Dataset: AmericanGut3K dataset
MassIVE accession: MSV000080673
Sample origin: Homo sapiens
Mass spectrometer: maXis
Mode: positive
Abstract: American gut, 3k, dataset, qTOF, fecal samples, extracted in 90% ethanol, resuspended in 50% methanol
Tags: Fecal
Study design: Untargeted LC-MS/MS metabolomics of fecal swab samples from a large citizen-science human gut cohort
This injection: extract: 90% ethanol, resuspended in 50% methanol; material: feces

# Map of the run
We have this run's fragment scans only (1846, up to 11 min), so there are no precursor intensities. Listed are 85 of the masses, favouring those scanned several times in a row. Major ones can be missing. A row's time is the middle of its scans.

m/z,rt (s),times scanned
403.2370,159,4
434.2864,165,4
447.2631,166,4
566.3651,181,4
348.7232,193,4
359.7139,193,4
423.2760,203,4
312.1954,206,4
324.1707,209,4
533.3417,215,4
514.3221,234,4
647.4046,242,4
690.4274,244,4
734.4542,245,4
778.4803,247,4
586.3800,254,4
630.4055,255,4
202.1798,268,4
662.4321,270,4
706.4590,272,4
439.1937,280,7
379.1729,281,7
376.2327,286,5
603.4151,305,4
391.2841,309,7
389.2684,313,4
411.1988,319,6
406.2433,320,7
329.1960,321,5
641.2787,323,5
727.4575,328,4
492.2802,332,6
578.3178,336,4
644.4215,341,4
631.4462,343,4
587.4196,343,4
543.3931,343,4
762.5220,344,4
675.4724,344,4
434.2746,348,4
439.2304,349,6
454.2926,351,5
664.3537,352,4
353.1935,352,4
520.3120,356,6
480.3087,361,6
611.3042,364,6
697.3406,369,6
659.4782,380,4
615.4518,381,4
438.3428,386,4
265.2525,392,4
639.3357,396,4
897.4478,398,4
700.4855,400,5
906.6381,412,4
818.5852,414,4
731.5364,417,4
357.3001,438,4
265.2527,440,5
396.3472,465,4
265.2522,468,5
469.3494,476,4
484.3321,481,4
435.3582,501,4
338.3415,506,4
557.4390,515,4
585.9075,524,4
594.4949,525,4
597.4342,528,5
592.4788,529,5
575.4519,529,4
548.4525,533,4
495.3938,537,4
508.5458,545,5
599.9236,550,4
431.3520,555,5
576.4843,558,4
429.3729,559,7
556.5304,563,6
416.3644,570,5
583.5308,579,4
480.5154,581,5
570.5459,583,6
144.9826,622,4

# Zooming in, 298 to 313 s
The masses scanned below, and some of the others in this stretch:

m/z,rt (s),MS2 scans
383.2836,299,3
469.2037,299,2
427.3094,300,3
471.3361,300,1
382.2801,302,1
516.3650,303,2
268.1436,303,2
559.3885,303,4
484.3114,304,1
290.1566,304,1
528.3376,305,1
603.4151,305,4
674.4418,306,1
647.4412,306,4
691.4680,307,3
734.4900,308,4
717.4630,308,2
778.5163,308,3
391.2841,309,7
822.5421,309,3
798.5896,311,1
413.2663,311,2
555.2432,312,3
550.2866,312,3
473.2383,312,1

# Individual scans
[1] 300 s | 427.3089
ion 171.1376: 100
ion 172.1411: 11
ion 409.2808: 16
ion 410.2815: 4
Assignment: Tentative formulas, best first: C25H39N4O2+, score 0.12. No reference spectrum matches.

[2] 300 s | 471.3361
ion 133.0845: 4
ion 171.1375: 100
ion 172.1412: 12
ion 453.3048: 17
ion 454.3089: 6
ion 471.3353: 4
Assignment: Tentative formulas, best first: C24H47N4O3S+, score 0.14. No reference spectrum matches.

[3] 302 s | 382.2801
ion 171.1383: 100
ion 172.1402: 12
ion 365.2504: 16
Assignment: C18H40NO7+; most likely C18H36O7 as [M+NH4]+. No structure assigned. Confidence 0.98. Class: Fatty Acyls.
Peak formulas, by exact mass:
365.2504 = C18H37O7+ (NH3 lost)
171.1383 = C10H19O2+
Candidates for C18H36O7 [M+NH4]+, with the chance of each:
CCCCCCCC(=O)OCCOCCOCCOCCOCCO, p=46%
none of these, p=54%

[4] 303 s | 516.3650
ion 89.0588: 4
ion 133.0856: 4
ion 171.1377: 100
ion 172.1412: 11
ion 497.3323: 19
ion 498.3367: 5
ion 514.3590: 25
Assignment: Tentative formulas, best first: C26H50N3O7+, score 0.16. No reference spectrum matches.

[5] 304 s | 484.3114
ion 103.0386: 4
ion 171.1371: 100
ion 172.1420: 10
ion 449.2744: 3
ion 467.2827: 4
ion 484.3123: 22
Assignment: [M+NH4]+ of C22H42O10, probably CCCCCCCC(=O)OCCOCCOCCOCCOCCOCCOCC(=O)O. Confidence 0.77. Class: Carboxylic acids and derivatives.
Peak formulas, by exact mass:
484.3123 = C22H46NO10+ precursor
467.2827 = C22H43O10+ (NH3 lost)
171.1371 = C10H19O2+ (piece *CCOC(=O)CCCCCCC)
Candidates for C22H42O10 [M+NH4]+, with the chance of each:
CCCCCCCC(=O)OCCOCCOCCOCCOCCOCCOCC(=O)O, p=77%
none of these, p=23%

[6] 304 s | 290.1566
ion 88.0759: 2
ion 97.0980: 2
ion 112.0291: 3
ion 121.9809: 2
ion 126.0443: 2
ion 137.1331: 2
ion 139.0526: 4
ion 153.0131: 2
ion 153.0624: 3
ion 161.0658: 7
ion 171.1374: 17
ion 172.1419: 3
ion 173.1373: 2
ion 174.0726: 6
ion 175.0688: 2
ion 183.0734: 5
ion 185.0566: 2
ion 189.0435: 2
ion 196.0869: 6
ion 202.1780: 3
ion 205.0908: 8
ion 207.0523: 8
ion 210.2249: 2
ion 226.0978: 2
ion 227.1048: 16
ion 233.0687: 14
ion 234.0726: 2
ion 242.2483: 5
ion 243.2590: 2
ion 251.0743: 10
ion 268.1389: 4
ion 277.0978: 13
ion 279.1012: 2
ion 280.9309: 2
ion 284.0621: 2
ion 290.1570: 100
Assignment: Low-mass fragments fit 137.1331 C10H17+, 88.0759 C4H10NO+. No confident formula. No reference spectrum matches.

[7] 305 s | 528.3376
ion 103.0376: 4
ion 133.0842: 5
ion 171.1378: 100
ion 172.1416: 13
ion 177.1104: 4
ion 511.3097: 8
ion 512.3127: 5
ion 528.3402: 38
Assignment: Tentative composition C24H50NO11+. This scan alone may not settle the call. Confidence 0.77.
Peak formulas, by exact mass:
528.3402 = C24H50NO11+ precursor
511.3097 = C24H47O11+ (NH3 lost)
171.1378 = C10H19O2+

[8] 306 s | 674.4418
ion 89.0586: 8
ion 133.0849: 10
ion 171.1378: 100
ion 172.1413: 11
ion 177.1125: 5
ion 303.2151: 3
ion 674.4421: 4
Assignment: Low-mass fragments fit 89.0586 C4H9O2+. Tentative formulas, best first: C42H60NO6+, score 0.11. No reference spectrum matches.

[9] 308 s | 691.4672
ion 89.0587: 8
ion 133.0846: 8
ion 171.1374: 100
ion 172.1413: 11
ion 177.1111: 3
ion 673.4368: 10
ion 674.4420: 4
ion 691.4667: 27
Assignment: [M+NH4]+ of C32H64O14; best candidate, uncertain: CCCCCCCC(=O)OCCOCCOCCOCCOCCOCCOCCOCCOCCOCCOCCOCCO. The selected precursor is its M+1 isotope peak. Confidence 0.56.

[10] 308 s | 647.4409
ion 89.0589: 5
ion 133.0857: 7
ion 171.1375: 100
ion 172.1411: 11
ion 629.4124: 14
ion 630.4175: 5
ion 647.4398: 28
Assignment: Low-mass fragments fit 89.0589 C4H9O2+. Tentative formulas, best first: C40H59N2O5+, score 0.27. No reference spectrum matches.

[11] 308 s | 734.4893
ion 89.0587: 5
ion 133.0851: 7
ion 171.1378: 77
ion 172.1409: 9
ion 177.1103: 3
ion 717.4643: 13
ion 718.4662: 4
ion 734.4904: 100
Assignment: [M+NH4]+ of C34H68O15, probably CCCCCCCC(=O)OCCOCCOCCOCCOCCOCCOCCOCCOCCOCCOCCOCCOCCO. Confidence 0.74. Class: Fatty Acyls.
Peak formulas, by exact mass:
734.4904 = C34H72NO15+ precursor
717.4643 = C34H69O15+ (NH3 lost)
171.1378 = C10H19O2+ (piece *CCOC(=O)CCCCCCC)
133.0851 = C6H13O3+ (piece *CCOCCOCCO)
89.0587 = C4H9O2+ (piece *CCOCCO)
Candidates for C34H68O15 [M+NH4]+, with the chance of each:
CCCCCCCC(=O)OCCOCCOCCOCCOCCOCCOCCOCCOCCOCCOCCOCCOCCO, p=74%
CCCCC(CC)C(=O)OCCOCCOCCOCCOCCOCCOCCOCCOCCOCCOCCOCCOCCO, p=4%
none of these, p=22%

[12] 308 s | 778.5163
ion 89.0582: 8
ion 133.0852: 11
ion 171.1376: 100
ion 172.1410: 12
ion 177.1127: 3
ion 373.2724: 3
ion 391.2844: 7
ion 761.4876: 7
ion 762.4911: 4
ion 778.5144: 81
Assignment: [M+NH4]+ of C36H72O16, probably CCCCCCCC(=O)OCCOCCOCCOCCOCCOCCOCCOCCOCCOCCOCCOCCOCCOCCO. Confidence 0.72. Class: Fatty Acyls.
Peak formulas, by exact mass:
778.5144 = C36H76NO16+ precursor
761.4876 = C36H73O16+ (NH3 lost)
391.2844 = C24H39O4+
171.1376 = C10H19O2+ (piece *CCOC(=O)CCCCCCC)
133.0852 = C6H13O3+ (piece *CCOCCOCCO)
Candidates for C36H72O16 [M+NH4]+, with the chance of each:
CCCCCCCC(=O)OCCOCCOCCOCCOCCOCCOCCOCCOCCOCCOCCOCCOCCOCCO, p=72%
CCCCC(CC)C(=O)OCCOCCOCCOCCOCCOCCOCCOCCOCCOCCOCCOCCOCCOCCO, p=4%
none of these, p=24%

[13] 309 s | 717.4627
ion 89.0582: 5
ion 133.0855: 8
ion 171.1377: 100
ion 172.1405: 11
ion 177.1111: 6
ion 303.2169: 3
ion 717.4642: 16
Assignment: Appears at about the same time as scan 11, and together they fit one molecule, C34H68O15, as [M+NH4]+ there and [M+H]+ here. [M+H]+ of C34H68O15, probably CCCCCCCC(=O)OCCOCCOCCOCCOCCOCCOCCOCCOCCOCCOCCOCCOCCO. Confidence 0.74. Class: Fatty Acyls.
Peak formulas, by exact mass:
717.4642 = C34H69O15+ precursor
171.1377 = C10H19O2+ (piece *CCOC(=O)CCCCCCC)
133.0855 = C6H13O3+ (piece *CCOCCOCCO)
Candidates for C34H68O15 [M+H]+, with the chance of each:
CCCCCCCC(=O)OCCOCCOCCOCCOCCOCCOCCOCCOCCOCCOCCOCCOCCO, p=74%
none of these, p=26%

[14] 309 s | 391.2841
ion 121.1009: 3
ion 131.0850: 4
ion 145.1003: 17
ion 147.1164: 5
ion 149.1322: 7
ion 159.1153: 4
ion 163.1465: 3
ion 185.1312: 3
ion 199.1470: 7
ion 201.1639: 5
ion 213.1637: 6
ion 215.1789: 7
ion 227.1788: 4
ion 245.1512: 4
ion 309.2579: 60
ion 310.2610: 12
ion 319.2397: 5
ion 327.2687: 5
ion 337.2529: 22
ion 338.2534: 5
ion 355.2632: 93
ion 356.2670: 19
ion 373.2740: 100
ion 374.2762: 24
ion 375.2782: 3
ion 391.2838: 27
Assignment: [M+H]+ of 12-Ketolithocholic acid (C24H38O4); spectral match. CC(CCC(=O)O)C1CCC2C3CCC4CC(O)CCC4(C)C3CC(=O)C12C.
Peak formulas, by exact mass:
391.2838 = C24H39O4+ precursor
373.2740 = C24H37O3+ (H2O lost)
355.2632 = C24H35O2+ (2 H2O lost)
337.2529 = C24H33O+ (3 H2O lost)
327.2687 = C23H35O+ (CH2O2 + H2O lost)
319.2397 = C24H31+
309.2579 = C23H33+
227.1788 = C17H23+ (C7H16O4 lost)
215.1789 = C16H23+ (C8H16O4 lost)
213.1637 = C16H21+ (C8H18O4 lost)
201.1639 = C15H21+ (C9H18O4 lost)
199.1470 = C15H19+ (C9H20O4 lost)
149.1322 = C11H17+
145.1003 = C11H13+

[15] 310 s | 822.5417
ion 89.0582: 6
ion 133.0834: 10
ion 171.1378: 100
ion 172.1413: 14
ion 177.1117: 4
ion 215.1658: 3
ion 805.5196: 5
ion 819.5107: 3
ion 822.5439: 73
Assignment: [M+NH4]+ of C38H76O17, probably CCCCCCCC(=O)OCCOCCOCCOCCOCCOCCOCCOCCOCCOCCOCCOCCOCCOCCOCCO. Confidence 0.73. Class: Fatty Acyls.
Peak formulas, by exact mass:
822.5439 = C38H80NO17+ precursor
171.1378 = C10H19O2+ (piece *CCOC(=O)CCCCCCC)
Candidates for C38H76O17 [M+NH4]+, with the chance of each:
CCCCCCCC(=O)OCCOCCOCCOCCOCCOCCOCCOCCOCCOCCOCCOCCOCCOCCOCCO, p=73%
CCCCC(CC)C(=O)OCCOCCOCCOCCOCCOCCOCCOCCOCCOCCOCCOCCOCCOCCOCCO, p=4%
none of these, p=23%

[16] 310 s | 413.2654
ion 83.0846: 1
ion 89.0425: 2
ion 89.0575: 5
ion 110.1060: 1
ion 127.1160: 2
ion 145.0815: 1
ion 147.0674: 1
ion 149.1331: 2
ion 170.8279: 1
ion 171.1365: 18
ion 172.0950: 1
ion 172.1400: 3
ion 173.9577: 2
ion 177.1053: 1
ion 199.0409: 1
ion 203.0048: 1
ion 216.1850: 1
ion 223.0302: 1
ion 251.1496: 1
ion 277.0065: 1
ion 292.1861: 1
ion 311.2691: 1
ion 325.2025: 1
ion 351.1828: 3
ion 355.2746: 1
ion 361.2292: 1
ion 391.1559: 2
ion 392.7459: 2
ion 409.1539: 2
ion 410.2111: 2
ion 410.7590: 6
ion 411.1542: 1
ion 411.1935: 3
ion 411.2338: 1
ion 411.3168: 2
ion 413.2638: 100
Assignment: Elutes with scan 14, and together they fit one molecule, C24H38O4, as [M+H]+ there and [M+Na]+ here. So this ion is probably C24H38NaO4+.

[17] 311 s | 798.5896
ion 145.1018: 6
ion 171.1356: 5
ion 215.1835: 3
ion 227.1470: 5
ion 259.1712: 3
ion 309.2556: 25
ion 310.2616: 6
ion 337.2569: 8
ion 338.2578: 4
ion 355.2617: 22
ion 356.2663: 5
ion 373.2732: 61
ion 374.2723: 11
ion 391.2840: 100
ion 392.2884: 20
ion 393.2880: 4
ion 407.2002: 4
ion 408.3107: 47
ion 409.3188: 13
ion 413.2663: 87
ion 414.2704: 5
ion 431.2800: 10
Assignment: Elutes with scan 14, and the two masses fit one molecule, C24H38O4, as [M+H]+ there and [2M+NH4]+ here. The ion is then C48H80NO8+.
Peak formulas, by exact mass:
431.2800 = C26H39O5+
413.2663 = C26H37O4+
409.3188 = C24H43NO4+•
408.3107 = C24H42NO4+
391.2840 = C24H39O4+
373.2732 = C24H37O3+
355.2617 = C24H35O2+
337.2569 = C17H37O6+
309.2556 = C23H33+
145.1018 = C11H13+

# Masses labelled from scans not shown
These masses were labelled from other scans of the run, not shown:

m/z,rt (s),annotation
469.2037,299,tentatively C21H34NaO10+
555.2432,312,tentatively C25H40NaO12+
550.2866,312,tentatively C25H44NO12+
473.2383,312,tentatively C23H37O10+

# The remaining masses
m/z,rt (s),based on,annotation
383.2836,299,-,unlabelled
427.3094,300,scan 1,unlabelled
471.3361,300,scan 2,unlabelled
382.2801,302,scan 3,probably C18H36O7 [M+NH4]+
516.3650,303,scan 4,unlabelled
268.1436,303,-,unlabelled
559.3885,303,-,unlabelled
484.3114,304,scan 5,"likely CCCCCCCC(=O)OCCOCCOCCOCCOCCOCCOCC(=O)O, C22H42O10 [M+NH4]+, usually a lab contaminant"
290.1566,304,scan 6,unlabelled
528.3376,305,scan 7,tentatively C24H50NO11+
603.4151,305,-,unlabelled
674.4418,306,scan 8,unlabelled
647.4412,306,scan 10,unlabelled
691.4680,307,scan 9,perhaps an isotope peak of C32H68NO14+
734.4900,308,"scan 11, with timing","probably [M+NH4]+ of the molecule that gives 717.4630 (C34H68O15), usually a lab contaminant"
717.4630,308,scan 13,"likely CCCCCCCC(=O)OCCOCCOCCOCCOCCOCCOCCOCCOCCOCCOCCOCCOCCO, C34H68O15 [M+H]+, usually a lab contaminant"
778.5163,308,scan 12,"likely CCCCCCCC(=O)OCCOCCOCCOCCOCCOCCOCCOCCOCCOCCOCCOCCOCCOCCO, C36H72O16 [M+NH4]+, usually a lab contaminant"
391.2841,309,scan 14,"putatively 12-Ketolithocholic acid, C24H38O4 [M+H]+"
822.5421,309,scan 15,"likely CCCCCCCC(=O)OCCOCCOCCOCCOCCOCCOCCOCCOCCOCCOCCOCCOCCOCCOCCO, C38H76O17 [M+NH4]+, usually a lab contaminant"
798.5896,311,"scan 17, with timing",probably [2M+NH4]+ of the molecule that gives 391.2841 (putatively 12-Ketolithocholic acid)
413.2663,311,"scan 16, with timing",probably [M+Na]+ of the molecule that gives 391.2841 (putatively 12-Ketolithocholic acid)

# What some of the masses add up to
- At 308 s, 2 masses probably come from one molecule, likely CCCCCCCC(=O)OCCOCCOCCOCCOCCOCCOCCOCCOCCOCCOCCOCCOCCO (C34H68O15), usually a lab contaminant: 717.4630 [M+H]+ and 734.4900 [M+NH4]+.
- At 309 s, 3 masses probably come from one molecule, putatively 12-Ketolithocholic acid (C24H38O4): 391.2841 [M+H]+, 413.2663 [M+Na]+ and 798.5896 [2M+NH4]+.